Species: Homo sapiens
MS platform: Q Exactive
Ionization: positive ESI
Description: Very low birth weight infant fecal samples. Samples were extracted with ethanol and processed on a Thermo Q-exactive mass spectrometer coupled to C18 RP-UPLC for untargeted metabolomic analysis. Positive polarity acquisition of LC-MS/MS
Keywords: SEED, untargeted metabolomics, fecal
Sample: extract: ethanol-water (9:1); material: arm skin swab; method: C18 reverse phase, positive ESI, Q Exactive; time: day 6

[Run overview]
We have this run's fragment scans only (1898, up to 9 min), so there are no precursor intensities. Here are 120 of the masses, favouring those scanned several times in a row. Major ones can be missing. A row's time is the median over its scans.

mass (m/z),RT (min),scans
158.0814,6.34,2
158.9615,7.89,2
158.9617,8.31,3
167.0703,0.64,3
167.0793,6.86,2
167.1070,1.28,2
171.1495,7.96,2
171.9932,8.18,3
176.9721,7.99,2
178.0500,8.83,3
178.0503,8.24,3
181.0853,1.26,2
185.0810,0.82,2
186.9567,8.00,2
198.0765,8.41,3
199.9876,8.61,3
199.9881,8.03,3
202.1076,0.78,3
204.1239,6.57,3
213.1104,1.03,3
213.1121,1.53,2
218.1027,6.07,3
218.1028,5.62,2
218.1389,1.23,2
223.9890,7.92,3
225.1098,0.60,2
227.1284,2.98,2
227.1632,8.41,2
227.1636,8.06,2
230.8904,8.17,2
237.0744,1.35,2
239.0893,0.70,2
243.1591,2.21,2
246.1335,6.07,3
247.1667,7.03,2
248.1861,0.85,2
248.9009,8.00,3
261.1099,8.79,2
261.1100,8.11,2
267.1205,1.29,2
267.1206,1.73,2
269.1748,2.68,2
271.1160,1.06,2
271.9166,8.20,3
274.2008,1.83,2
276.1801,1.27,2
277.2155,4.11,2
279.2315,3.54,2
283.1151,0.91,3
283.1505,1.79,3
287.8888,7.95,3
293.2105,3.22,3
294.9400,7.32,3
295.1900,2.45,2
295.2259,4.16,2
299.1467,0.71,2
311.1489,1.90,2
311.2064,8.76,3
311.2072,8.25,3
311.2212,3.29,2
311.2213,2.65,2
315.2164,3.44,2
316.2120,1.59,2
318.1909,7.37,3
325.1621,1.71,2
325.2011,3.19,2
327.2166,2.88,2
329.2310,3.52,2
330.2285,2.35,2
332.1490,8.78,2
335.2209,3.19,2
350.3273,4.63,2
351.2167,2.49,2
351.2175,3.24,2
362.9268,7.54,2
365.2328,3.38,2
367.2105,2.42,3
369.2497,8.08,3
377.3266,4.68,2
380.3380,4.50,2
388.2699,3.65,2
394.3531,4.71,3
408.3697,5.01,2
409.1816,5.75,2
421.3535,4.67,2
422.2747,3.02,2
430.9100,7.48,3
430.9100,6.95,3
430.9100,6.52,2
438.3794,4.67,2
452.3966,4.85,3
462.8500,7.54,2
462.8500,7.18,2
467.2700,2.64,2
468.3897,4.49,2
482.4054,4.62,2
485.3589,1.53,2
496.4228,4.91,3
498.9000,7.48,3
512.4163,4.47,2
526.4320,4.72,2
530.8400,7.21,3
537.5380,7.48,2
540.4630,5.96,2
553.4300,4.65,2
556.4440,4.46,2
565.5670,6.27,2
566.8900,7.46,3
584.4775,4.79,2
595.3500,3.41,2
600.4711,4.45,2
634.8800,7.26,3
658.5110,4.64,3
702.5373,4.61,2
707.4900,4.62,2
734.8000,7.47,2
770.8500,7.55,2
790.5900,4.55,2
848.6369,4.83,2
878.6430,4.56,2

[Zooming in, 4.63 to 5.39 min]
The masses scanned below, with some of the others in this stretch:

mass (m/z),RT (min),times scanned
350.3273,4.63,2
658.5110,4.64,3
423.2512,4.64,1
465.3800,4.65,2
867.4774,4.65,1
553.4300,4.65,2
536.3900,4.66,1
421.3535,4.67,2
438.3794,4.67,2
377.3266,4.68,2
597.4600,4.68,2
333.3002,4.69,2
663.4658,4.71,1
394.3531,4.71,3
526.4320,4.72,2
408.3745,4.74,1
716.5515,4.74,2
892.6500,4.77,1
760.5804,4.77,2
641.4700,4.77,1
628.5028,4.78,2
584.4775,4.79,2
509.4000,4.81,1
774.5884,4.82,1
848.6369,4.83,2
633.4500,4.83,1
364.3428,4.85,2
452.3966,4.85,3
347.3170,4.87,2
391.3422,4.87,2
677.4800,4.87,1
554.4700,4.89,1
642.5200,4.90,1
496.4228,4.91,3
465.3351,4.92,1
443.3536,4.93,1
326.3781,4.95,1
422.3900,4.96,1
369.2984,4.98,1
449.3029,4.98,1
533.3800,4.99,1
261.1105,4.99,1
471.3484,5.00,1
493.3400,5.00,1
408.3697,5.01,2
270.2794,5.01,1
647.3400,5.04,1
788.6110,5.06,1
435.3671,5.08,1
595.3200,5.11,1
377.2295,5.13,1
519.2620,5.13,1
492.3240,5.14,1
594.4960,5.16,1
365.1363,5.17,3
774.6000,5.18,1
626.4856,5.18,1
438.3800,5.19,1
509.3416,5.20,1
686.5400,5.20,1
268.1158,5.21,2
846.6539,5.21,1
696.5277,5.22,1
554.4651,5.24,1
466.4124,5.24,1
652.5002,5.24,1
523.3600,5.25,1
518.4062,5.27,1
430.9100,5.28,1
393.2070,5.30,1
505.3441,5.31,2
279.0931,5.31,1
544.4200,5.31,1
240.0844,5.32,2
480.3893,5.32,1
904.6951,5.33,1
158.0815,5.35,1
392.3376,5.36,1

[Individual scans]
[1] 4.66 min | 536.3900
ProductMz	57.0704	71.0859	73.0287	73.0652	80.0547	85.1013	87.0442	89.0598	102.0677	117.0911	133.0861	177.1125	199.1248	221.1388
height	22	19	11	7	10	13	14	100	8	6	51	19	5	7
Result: Small ions: 89.0598 C4H9O2+, 87.0442 C4H7O2+, 85.1013 C6H13+, 73.0652 C4H9O+, 73.0287 C3H5O2+, 71.0859 C5H11+, 57.0704 C4H9+. Often a marker: 89.0598 (polyethylene glycol unit); isomers are possible.

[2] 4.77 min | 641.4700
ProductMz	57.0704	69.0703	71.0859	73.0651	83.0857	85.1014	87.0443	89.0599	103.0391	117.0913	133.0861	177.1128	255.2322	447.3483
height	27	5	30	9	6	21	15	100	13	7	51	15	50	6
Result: Small ions: 103.0391 C4H7O3+, 89.0599 C4H9O2+, 87.0443 C4H7O2+, 85.1014 C6H13+, 83.0857 C6H11+, 71.0859 C5H11+, 57.0704 C4H9+. Often a marker: 89.0599 (polyethylene glycol unit); isomers are possible.

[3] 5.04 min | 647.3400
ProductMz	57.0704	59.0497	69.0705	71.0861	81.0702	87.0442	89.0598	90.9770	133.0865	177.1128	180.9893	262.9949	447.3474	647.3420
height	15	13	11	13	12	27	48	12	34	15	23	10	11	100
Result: Small ions: 133.0865 C6H13O3+, 89.0598 C4H9O2+, 87.0442 C4H7O2+, 81.0702 C6H9+, 71.0861 C5H11+, 69.0705 C5H9+, 59.0497 C3H7O+, 57.0704 C4H9+. Often a marker: 133.0865 (polyethylene glycol unit), 89.0598 (polyethylene glycol unit); isomers are possible.

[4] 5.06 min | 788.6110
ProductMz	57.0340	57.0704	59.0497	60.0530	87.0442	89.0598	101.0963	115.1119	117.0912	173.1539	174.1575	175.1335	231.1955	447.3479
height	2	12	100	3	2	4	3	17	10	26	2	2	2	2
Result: Ion C40H86NO13+, likely [M+NH4]+ of C40H82O13; structure open. (p = 0.88).
Fragment ions: 173.1539 = C10H21O2+ | 117.0912 = C6H13O2+ | 115.1119 = C7H15O+ | 59.0497 = C3H7O+ | 57.0704 = C4H9+
Possible structures for C40H82O13 [M+NH4]+ (probability): CCCCOCC(C)OCC(C)OCC(C)OCC(C)OCC(C)OCC(C)OCC(C)OCC(C)OCC(C)OCC(C)OCC(C)OCC(C)O (0.40) | CCCCOC(C)COC(C)COC(C)COC(C)COC(C)COC(C)COC(C)COC(C)COC(C)COC(C)COC(C)COC(C)CO (0.26) | something else (0.34)

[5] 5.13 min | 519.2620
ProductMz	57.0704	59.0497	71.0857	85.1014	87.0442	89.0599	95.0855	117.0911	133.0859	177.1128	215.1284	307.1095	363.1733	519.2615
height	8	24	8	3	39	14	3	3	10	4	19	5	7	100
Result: Small ions: 95.0855 C7H11+, 89.0599 C4H9O2+, 87.0442 C4H7O2+, 85.1014 C6H13+, 71.0857 C5H11+, 59.0497 C3H7O+, 57.0704 C4H9+. Often a marker: 89.0599 (polyethylene glycol unit); isomers are possible.

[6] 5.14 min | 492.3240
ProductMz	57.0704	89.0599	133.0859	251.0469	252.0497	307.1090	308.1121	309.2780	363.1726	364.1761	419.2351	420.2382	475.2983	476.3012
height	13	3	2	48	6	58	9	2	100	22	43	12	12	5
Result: Tentatively bis(2,4-ditert-butylphenyl) hydrogen phosphate, CC(C)(C)c1ccc(OP(=O)(O)Oc2ccc(C(C)(C)C)cc2C(C)(C)C)c(C(C)(C)C)c1 (C28H43O4P, [M+NH4]+). (p = 0.64).
Fragment ions: 475.2983 = C28H44O4P+ loss of NH3 | 419.2351 = C24H36O4P+ loss of C4H11N | 363.1726 = C20H28O4P+ loss of C8H19N | 307.1090 = C16H20O4P+ loss of C12H27N | 251.0469 = C12H12O4P+ | 57.0704 = C4H9+
Possible structures for C28H43O4P [M+NH4]+ (probability): bis(2,4-ditert-butylphenyl) hydrogen phosphate, CC(C)(C)c1ccc(OP(=O)(O)Oc2ccc(C(C)(C)C)cc2C(C)(C)C)c(C(C)(C)C)c1 (0.64) | bis(2,6-ditert-butylphenyl) hydrogen phosphate, CC(C)(C)c1cccc(C(C)(C)C)c1OP(=O)(O)Oc1c(C(C)(C)C)cccc1C(C)(C)C (0.04) | bis(3,5-ditert-butylphenyl) hydrogen phosphate, CC(C)(C)c1cc(OP(=O)(O)Oc2cc(C(C)(C)C)cc(C(C)(C)C)c2)cc(C(C)(C)C)c1 (0.03) | something else (0.29)

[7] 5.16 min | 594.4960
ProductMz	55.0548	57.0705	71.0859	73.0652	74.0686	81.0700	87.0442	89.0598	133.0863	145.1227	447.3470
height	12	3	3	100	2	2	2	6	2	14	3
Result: Tentative composition C32H68NO8+. (p = 0.52).
Fragment ions: 145.1227 = C8H17O2+ | 73.0652 = C4H9O+ | 55.0548 = C4H7+
Possible structures for C32H64O8 [M+NH4]+ (probability): 1,6,11,16,21,26,31,36-octaoxacyclotetracontane, C1CCOCCCCOCCCCOCCCCOCCCCOCCCCOCCCCOCCCCOC1 (0.32) | something else (0.68)

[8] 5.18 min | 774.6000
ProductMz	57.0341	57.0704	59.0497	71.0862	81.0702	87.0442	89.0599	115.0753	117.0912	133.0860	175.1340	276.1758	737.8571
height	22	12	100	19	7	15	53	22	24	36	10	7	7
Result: Ion C39H84NO13+, likely [M+NH4]+ of C39H80O13; structure open. (p = 0.74).
Fragment ions: 276.1758 = C20H22N+ | 175.1340 = C9H19O3+ | 133.0860 = C6H13O3+ | 117.0912 = C6H13O2+ | 115.0753 = C6H11O2+ | 89.0599 = C4H9O2+ | 87.0442 = C4H7O2+ | 81.0702 = C6H9+ | 71.0862 = C5H11+ | 59.0497 = C3H7O+ | 57.0704 = C4H9+ | 57.0341 = C3H5O+
Possible structures for C39H80O13 [M+NH4]+ (probability): CCCCCCCCCCOCC(C)OCC(C)OCC(C)OCC(C)OCC(C)OCCOCCOCCOCCOCCOCCOCCO (in silico) (0.21) | something else (0.79)

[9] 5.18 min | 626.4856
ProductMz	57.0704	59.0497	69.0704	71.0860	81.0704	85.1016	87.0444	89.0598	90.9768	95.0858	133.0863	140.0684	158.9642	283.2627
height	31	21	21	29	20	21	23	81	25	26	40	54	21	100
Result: Ion C32H68NO10+, likely [M+NH4]+ of C32H64O10; structure open. A better scan would help confirm this. (p = 0.90).
Fragment ions: 283.2627 = C18H35O2+ | 133.0863 = C6H13O3+ | 95.0858 = C7H11+ | 89.0598 = C4H9O2+ | 87.0444 = C4H7O2+ | 85.1016 = C6H13+ | 81.0704 = C6H9+ | 71.0860 = C5H11+ | 69.0704 = C5H9+ | 59.0497 = C3H7O+ | 57.0704 = C4H9+
Possible structures for C32H64O10 [M+NH4]+ (probability): CCCCCCCCCCCCCCCC(=O)OCCOCCOCCOCCOCCOCCOCCOCCO (0.47) | something else (0.53)

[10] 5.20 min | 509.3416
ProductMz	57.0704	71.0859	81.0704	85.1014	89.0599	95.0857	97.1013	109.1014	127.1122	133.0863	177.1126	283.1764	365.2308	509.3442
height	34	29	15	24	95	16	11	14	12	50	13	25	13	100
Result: Tentative composition C27H50NaO7+.
Fragment ions: 509.3442 = C27H50NaO7+ precursor | 365.2308 = C19H34NaO5+ loss of C8H16O2 | 283.1764 = C12H27O7+ | 127.1122 = C8H15O+ | 109.1014 = C8H13+ | 97.1013 = C7H13+ | 95.0857 = C7H11+ | 85.1014 = C6H13+ | 81.0704 = C6H9+ | 71.0859 = C5H11+ | 57.0704 = C4H9+

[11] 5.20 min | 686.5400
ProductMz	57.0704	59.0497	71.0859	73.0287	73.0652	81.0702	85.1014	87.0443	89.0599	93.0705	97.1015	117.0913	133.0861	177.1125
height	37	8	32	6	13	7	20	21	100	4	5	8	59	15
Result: [M+NH4]+ of C35H72O11; a weak lead is CCCCCCCCCCCCCCCOCCOCCOCCOCCOCCOCCOCCOCCOCCOCCO or something close to it. (p = 0.52).
Fragment ions: 177.1125 = C8H17O4+ | 133.0861 = C6H13O3+ | 117.0913 = C6H13O2+ | 97.1015 = C7H13+ | 93.0705 = C7H9+ | 89.0599 = C4H9O2+ | 87.0443 = C4H7O2+ | 85.1014 = C6H13+ | 81.0702 = C6H9+ | 73.0652 = C4H9O+ | 73.0287 = C3H5O2+ | 71.0859 = C5H11+ | 59.0497 = C3H7O+ | 57.0704 = C4H9+
Possible structures for C35H72O11 [M+NH4]+ (probability): CCCCCCCCCCCCCCCOCCOCCOCCOCCOCCOCCOCCOCCOCCOCCO (0.40) | something else (0.60)

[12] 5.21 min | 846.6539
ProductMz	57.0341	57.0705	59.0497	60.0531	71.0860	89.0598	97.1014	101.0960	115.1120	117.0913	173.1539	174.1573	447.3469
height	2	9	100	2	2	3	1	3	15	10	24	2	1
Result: Small ions: 59.0497 C3H7O+, 57.0705 C4H9+.

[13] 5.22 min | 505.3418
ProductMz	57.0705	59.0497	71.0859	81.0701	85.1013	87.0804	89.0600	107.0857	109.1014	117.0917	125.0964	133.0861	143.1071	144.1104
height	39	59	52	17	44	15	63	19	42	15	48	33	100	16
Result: Small ions: 117.0917 C6H13O2+, 109.1014 C8H13+, 107.0857 C8H11+, 89.0600 C4H9O2+, 85.1013 C6H13+, 81.0701 C6H9+, 71.0859 C5H11+, 59.0497 C3H7O+, 57.0705 C4H9+. Often a marker: 89.0600 (polyethylene glycol unit); isomers are possible.

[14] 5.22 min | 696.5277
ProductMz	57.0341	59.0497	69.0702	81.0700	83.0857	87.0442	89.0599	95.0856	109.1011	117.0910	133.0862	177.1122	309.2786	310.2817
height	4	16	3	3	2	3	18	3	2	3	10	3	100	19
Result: [M+NH4]+ of C36H70O11; a weak lead is CCCCCCCCC=CCCCCCCCC(=O)OCCOCCOCCOCCOCCOCCOCCOCCOCCO or something close to it. (p = 0.65).
Fragment ions: 309.2786 = C20H37O2+ | 133.0862 = C6H13O3+ | 89.0599 = C4H9O2+ | 59.0497 = C3H7O+

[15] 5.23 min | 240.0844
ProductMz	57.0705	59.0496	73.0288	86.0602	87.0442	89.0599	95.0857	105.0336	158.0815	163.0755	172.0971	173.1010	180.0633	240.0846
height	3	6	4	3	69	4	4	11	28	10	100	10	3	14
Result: Tentative composition C9H15NNaO5+. Another ion of the same compound would help confirm this. (p = 0.65).
Fragment ions: 240.0846 = C9H15NNaO5+ precursor | 172.0971 = C8H14NO3+ loss of CHNaO2 | 158.0815 = C7H12NO3+ loss of C2H3NaO2 | 105.0336 = C7H5O+ | 87.0442 = C4H7O2+ loss of C5H8NNaO3 | 59.0496 = C3H7O+ loss of C6H8NNaO4

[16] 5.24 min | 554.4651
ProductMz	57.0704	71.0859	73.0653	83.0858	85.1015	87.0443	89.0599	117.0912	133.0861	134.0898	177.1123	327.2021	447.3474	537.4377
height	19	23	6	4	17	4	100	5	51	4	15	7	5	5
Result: Ion C29H64NO8+, likely [M+NH4]+ of C29H60O8; structure open. (p = 0.87).
Fragment ions: 537.4377 = C29H61O8+ loss of NH3 | 327.2021 = C14H31O8+ | 117.0912 = C6H13O2+ | 87.0443 = C4H7O2+ | 85.1015 = C6H13+ | 73.0653 = C4H9O+ | 71.0859 = C5H11+ | 57.0704 = C4H9+

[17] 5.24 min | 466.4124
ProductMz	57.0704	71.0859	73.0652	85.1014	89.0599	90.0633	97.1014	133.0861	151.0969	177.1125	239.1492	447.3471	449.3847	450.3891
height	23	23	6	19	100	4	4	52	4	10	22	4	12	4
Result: [M+NH4]+ of C25H52O6; a weak lead is CCCCCCCCCCCCCCCOCCOCCOCCOCCOCCO or something close to it. (p = 0.55).
Fragment ions: 449.3847 = C25H53O6+ loss of NH3 | 239.1492 = C10H23O6+ | 151.0969 = C6H15O4+ | 97.1014 = C7H13+ | 85.1014 = C6H13+ | 73.0652 = C4H9O+ | 71.0859 = C5H11+ | 57.0704 = C4H9+

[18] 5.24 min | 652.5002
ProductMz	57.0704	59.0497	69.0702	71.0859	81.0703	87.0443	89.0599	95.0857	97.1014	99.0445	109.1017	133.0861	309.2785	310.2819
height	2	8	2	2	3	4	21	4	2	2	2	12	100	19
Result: [M+NH4]+ of C34H66O10; a weak lead is CCCCCCCCC=CCCCCCCCC(=O)OCCOCCOCCOCCOCCOCCOCCOCCO or something close to it. (p = 0.59).
Fragment ions: 309.2785 = C20H37O2+ | 95.0857 = C7H11+ | 59.0497 = C3H7O+

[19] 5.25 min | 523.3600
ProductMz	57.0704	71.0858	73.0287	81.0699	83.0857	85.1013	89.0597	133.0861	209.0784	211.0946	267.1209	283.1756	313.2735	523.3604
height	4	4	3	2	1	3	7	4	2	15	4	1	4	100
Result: Tentative composition C28H52NaO7+.
Fragment ions: 523.3604 = C28H52NaO7+ precursor | 313.2735 = C19H37O3+ | 283.1756 = C12H27O7+ | 267.1209 = C12H20NaO5+ | 211.0946 = C9H16NaO4+ | 209.0784 = C9H14NaO4+ | 85.1013 = C6H13+ | 83.0857 = C6H11+ | 81.0699 = C6H9+ | 73.0287 = C3H5O2+ | 71.0858 = C5H11+ | 57.0704 = C4H9+

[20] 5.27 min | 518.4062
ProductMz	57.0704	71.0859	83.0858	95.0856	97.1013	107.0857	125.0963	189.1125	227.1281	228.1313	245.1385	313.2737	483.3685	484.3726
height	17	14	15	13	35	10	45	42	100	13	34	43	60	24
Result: Tentative composition C28H56NO7+.
Fragment ions: 483.3685 = C28H51O6+ loss of H2O + NH3 | 313.2737 = C19H37O3+ | 245.1385 = C12H21O5+ | 227.1281 = C12H19O4+ | 189.1125 = C9H17O4+ | 125.0963 = C8H13O+ | 107.0857 = C8H11+ | 97.1013 = C7H13+ | 95.0856 = C7H11+ | 83.0858 = C6H11+ | 71.0859 = C5H11+ | 57.0704 = C4H9+

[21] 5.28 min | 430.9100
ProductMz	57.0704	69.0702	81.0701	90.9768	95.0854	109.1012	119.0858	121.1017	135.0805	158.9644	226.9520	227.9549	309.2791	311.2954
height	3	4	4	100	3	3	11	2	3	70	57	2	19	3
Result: Likely salt cluster ion. (p = 0.80)

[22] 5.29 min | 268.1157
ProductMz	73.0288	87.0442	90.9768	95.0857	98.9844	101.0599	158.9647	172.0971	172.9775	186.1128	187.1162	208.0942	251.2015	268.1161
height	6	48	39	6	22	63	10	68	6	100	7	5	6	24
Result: Ion C11H19NNaO5+, likely [M+Na]+ of C11H19NO5; structure open. (p = 0.78). Likely class: Carboxylic acids and derivatives. Another ion of the same compound would help confirm this.
Fragment ions: 268.1161 = C11H19NNaO5+ precursor | 208.0942 = C9H15NNaO3+ loss of C2H4O2 | 186.1128 = C9H16NO3+ loss of C2H3NaO2 | 172.0971 = C8H14NO3+ loss of C3H5NaO2 | 101.0599 = C5H9O2+ loss of C6H10NNaO3 | 95.0857 = C7H11+ loss of C4H8NNaO5 | 87.0442 = C4H7O2+ loss of C7H12NNaO3 | 73.0288 = C3H5O2+ loss of C8H14NNaO3

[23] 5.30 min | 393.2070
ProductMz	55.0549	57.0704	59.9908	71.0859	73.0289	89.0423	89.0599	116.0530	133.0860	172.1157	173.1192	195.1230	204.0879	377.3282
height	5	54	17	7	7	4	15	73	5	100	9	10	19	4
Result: Ion C18H37N2OS3+, likely [M+H]+ of C18H36N2OS3; structure open. A better scan would help confirm this. (p = 0.82).
Fragment ions: 204.0879 = C9H18NS2+ loss of C9H19NOS | 172.1157 = C9H18NS+ | 116.0530 = C5H10NS+ | 89.0423 = C4H9S+ | 71.0859 = C5H11+ | 59.9908 = CH2NS+ | 57.0704 = C4H9+ | 55.0549 = C4H7+
Possible structures for C18H36N2OS3 [M+H]+ (probability): CCCCN(CCCC)C(=O)SSC(=S)N(CCCC)CCCC (in silico) (0.13) | something else (0.87)

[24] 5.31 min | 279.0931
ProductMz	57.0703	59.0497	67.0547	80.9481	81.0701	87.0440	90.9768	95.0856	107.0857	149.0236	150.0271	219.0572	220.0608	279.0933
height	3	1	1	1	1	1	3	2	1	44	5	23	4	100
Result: Tentative composition C18H16OP+.

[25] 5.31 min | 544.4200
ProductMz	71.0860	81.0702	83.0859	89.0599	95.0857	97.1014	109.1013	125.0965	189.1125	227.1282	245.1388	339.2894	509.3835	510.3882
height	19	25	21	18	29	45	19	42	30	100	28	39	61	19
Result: Tentative composition C30H58NO7+.
Fragment ions: 509.3835 = C30H53O6+ loss of H2O + NH3 | 339.2894 = C21H39O3+ | 245.1388 = C12H21O5+ | 227.1282 = C12H19O4+ | 189.1125 = C9H17O4+ | 125.0965 = C8H13O+ | 109.1013 = C8H13+ | 97.1014 = C7H13+ | 95.0857 = C7H11+ | 83.0859 = C6H11+ | 81.0702 = C6H9+ | 71.0860 = C5H11+

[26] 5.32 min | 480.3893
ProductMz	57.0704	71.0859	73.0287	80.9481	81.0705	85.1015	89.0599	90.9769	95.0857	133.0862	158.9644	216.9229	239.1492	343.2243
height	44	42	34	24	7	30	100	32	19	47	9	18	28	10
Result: Ion C25H54NO7+, likely [M+NH4]+ of C25H50O7; structure open. (p = 0.90).
Fragment ions: 239.1492 = C10H23O6+ | 95.0857 = C7H11+ | 85.1015 = C6H13+ | 81.0705 = C6H9+ | 73.0287 = C3H5O2+ | 71.0859 = C5H11+ | 57.0704 = C4H9+
Possible structures for C25H50O7 [M+NH4]+ (probability): CCCCCCCCCCCCCCOCCOCCOCCOCCOCCOC=O (in silico) (0.11) | CCCCCCCCCCCCCOCCOCCOCCOCCOCCOC(C)=O (0.05) | something else (0.84)

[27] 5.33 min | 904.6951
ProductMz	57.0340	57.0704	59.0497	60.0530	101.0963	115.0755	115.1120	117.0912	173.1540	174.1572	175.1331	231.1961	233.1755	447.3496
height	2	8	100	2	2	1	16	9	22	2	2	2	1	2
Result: Tentative composition C46H98NO15+. (p = 0.59).
Fragment ions: 173.1540 = C10H21O2+ | 117.0912 = C6H13O2+ | 115.1120 = C7H15O+ | 59.0497 = C3H7O+ | 57.0704 = C4H9+

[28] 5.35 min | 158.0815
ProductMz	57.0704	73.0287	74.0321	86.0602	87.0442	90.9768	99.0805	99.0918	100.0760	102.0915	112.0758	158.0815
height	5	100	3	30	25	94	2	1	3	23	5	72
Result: Tentative composition C7H12NO3+. (p = 0.81).
Fragment ions: 158.0815 = C7H12NO3+ precursor | 112.0758 = C6H10NO+ loss of CH2O2 | 102.0915 = C5H12NO+ loss of C2O2 | 87.0442 = C4H7O2+ loss of C3H5NO | 86.0602 = C4H8NO+ loss of C3H4O2 | 73.0287 = C3H5O2+ loss of C4H7NO | 57.0704 = C4H9+ loss of C3H3NO3

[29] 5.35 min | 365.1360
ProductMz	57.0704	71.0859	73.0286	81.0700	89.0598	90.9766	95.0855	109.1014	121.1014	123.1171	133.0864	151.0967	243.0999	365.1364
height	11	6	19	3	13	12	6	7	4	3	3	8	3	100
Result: Tentative composition C20H22NaO5+. The call may need more than this one scan. (p = 0.53).
Fragment ions: 365.1364 = C20H22NaO5+ precursor | 243.0999 = C13H16NaO3+ loss of C7H6O2 | 151.0967 = C6H15O4+ | 123.1171 = C9H15+ | 121.1014 = C9H13+ | 109.1014 = C8H13+ | 95.0855 = C7H11+ | 81.0700 = C6H9+ | 73.0286 = C3H5O2+ | 71.0859 = C5H11+ | 57.0704 = C4H9+

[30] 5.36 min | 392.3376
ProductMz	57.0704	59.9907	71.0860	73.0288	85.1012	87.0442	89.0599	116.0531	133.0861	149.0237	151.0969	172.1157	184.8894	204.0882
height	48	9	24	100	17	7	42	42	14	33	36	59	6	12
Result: Ion C21H46NO5+, likely [M+NH4]+ of C21H42O5; structure open. (p = 0.76).
Fragment ions: 151.0969 = C6H15O4+ | 87.0442 = C4H7O2+ | 85.1012 = C6H13+ | 73.0288 = C3H5O2+ | 71.0860 = C5H11+ | 57.0704 = C4H9+
Possible structures for C21H42O5 [M+NH4]+ (probability): CCCCCCCCCCCCCCOCCOCCOCCOC=O (in silico) (0.17) | something else (0.83)

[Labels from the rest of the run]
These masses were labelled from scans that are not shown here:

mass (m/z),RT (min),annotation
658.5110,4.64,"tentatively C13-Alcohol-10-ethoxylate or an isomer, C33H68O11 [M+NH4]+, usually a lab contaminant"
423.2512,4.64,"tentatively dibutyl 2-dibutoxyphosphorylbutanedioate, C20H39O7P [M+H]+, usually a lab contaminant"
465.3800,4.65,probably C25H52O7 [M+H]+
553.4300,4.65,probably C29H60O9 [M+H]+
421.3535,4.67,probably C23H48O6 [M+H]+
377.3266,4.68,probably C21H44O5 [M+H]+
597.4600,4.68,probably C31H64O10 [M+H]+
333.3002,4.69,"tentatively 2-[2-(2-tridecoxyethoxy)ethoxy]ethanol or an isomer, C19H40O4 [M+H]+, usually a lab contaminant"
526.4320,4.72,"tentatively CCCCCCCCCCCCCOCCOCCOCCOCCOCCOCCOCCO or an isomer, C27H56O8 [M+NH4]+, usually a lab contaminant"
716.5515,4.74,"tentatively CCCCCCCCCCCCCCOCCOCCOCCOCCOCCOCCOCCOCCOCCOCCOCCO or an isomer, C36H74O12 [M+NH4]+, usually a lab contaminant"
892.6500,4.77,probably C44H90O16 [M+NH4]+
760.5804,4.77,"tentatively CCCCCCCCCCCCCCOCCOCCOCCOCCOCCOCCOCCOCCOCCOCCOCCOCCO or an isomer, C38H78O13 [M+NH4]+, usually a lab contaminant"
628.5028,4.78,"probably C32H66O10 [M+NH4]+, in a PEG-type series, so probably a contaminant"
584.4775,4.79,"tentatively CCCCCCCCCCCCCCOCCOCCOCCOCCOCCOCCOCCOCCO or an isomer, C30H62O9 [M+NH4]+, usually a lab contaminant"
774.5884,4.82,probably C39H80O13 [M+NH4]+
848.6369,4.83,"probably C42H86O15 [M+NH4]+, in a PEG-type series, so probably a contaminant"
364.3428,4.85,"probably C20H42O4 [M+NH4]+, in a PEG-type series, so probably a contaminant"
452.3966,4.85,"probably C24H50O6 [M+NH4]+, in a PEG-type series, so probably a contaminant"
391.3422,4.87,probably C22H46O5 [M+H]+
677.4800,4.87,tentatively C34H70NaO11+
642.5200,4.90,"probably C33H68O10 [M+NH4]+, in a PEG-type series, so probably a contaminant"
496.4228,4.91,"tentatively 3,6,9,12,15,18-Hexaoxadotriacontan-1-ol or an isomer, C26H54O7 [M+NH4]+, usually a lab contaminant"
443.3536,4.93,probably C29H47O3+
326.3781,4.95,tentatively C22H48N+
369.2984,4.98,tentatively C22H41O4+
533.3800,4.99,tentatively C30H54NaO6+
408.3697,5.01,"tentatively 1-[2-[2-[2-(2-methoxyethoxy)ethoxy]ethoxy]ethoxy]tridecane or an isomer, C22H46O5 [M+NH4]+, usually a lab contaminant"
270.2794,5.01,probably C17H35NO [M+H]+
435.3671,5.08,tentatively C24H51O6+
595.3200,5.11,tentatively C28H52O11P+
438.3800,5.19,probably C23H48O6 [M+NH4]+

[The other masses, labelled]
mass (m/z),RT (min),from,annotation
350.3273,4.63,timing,"probably [M+NH4]+ of the molecule that gives 333.3002 (tentatively 2-[2-(2-tridecoxyethoxy)ethoxy]ethanol or an isomer), usually a lab contaminant"
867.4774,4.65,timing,"probably [2M+Na]+ of the molecule that gives 423.2512 (tentatively dibutyl 2-dibutoxyphosphorylbutanedioate), usually a lab contaminant"
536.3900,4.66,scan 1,unassigned
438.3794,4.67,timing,probably [M+NH4]+ of the molecule that gives 421.3535 (C23H48O6)
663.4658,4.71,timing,"probably [M+Na]+ of the molecule that gives 658.5110 (tentatively C13-Alcohol-10-ethoxylate or an isomer), usually a lab contaminant"
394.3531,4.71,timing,probably [M+NH4]+ of the molecule that gives 377.3266 (C21H44O5)
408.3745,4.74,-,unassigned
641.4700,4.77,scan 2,unassigned
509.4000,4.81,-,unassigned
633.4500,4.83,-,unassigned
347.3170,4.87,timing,"probably [M+H]+ of the molecule that gives 364.3428 (C20H42O4), in a PEG-type series, so probably a contaminant"
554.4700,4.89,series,"probably an ethoxylated polymer, in a series with steps of C2H4O"
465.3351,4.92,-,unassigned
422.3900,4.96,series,"probably an ethoxylated polymer, in a series with steps of C2H4O"
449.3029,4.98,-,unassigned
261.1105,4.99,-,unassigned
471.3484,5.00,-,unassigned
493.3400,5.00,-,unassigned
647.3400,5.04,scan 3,unassigned
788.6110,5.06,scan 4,probably C40H82O13 [M+NH4]+
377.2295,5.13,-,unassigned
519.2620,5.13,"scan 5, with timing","probably [M+2Na-H]+ of the molecule that gives 492.3240 (C28H43O4P), usually a lab contaminant"
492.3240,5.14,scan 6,"tentatively bis(2,4-ditert-butylphenyl) hydrogen phosphate, C28H43O4P [M+NH4]+, usually a lab contaminant"
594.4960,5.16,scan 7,tentatively C32H68NO8+
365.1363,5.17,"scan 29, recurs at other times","tentatively C20H22NaO5+ (perhaps background, or a peak's tail)"
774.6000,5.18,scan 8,probably C39H80O13 [M+NH4]+
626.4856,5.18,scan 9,probably C32H64O10 [M+NH4]+
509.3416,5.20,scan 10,tentatively C27H50NaO7+
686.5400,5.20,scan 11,"tentatively CCCCCCCCCCCCCCCOCCOCCOCCOCCOCCOCCOCCOCCOCCOCCO or an isomer, C35H72O11 [M+NH4]+, usually a lab contaminant"
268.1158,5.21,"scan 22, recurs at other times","probably C11H19NO5 [M+Na]+ (perhaps background, or a peak's tail)"
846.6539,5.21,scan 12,unassigned
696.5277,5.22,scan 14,"tentatively CCCCCCCCC=CCCCCCCCC(=O)OCCOCCOCCOCCOCCOCCOCCOCCOCCO or an isomer, C36H70O11 [M+NH4]+, usually a lab contaminant"
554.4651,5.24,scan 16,probably C29H60O8 [M+NH4]+
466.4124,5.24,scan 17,"tentatively CCCCCCCCCCCCCCCOCCOCCOCCOCCOCCO or an isomer, C25H52O6 [M+NH4]+, usually a lab contaminant"
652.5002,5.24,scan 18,"tentatively CCCCCCCCC=CCCCCCCCC(=O)OCCOCCOCCOCCOCCOCCOCCOCCO or an isomer, C34H66O10 [M+NH4]+, usually a lab contaminant"
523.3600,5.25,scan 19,tentatively C28H52NaO7+
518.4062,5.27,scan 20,tentatively C28H56NO7+
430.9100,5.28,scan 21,probably a salt cluster ion
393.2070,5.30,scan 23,probably C18H36N2OS3 [M+H]+
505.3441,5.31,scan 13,unassigned
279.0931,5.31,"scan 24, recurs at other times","tentatively C18H16OP+ (perhaps background, or a peak's tail)"
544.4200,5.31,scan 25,tentatively C30H58NO7+
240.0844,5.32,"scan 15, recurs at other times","tentatively C9H15NNaO5+ (perhaps background, or a peak's tail)"
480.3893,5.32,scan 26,probably C25H50O7 [M+NH4]+
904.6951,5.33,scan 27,tentatively C46H98NO15+
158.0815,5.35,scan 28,tentatively C7H12NO3+
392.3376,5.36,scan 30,probably C21H42O5 [M+NH4]+

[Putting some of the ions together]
- At 4.64 min, 2 masses probably come from one molecule, tentatively C13-Alcohol-10-ethoxylate or an isomer (C33H68O11), usually a lab contaminant: 658.5110 [M+NH4]+ and 663.4658 [M+Na]+.
- At 4.64 min, 2 masses probably come from one molecule, tentatively dibutyl 2-dibutoxyphosphorylbutanedioate (C20H39O7P), usually a lab contaminant: 423.2512 [M+H]+ and 867.4774 [2M+Na]+.
- At 4.67 min, 2 masses probably come from one molecule, C23H48O6: 421.3535 [M+H]+ and 438.3794 [M+NH4]+.
- At 4.68 min, 2 masses probably come from one molecule, C21H44O5: 377.3266 [M+H]+ and 394.3531 [M+NH4]+.
- At 4.69 min, 2 masses probably come from one molecule, tentatively 2-[2-(2-tridecoxyethoxy)ethoxy]ethanol or an isomer (C19H40O4), usually a lab contaminant: 333.3002 [M+H]+ and 350.3273 [M+NH4]+.
- At 4.85 min, 2 masses probably come from one molecule, C20H42O4, in a PEG-type series, so probably a contaminant: 364.3428 [M+NH4]+ and 347.3170 [M+H]+.
- At 5.14 min, 2 masses probably come from one molecule, tentatively bis(2,4-ditert-butylphenyl) hydrogen phosphate (C28H43O4P), usually a lab contaminant: 492.3240 [M+NH4]+ and 519.2620 [M+2Na-H]+.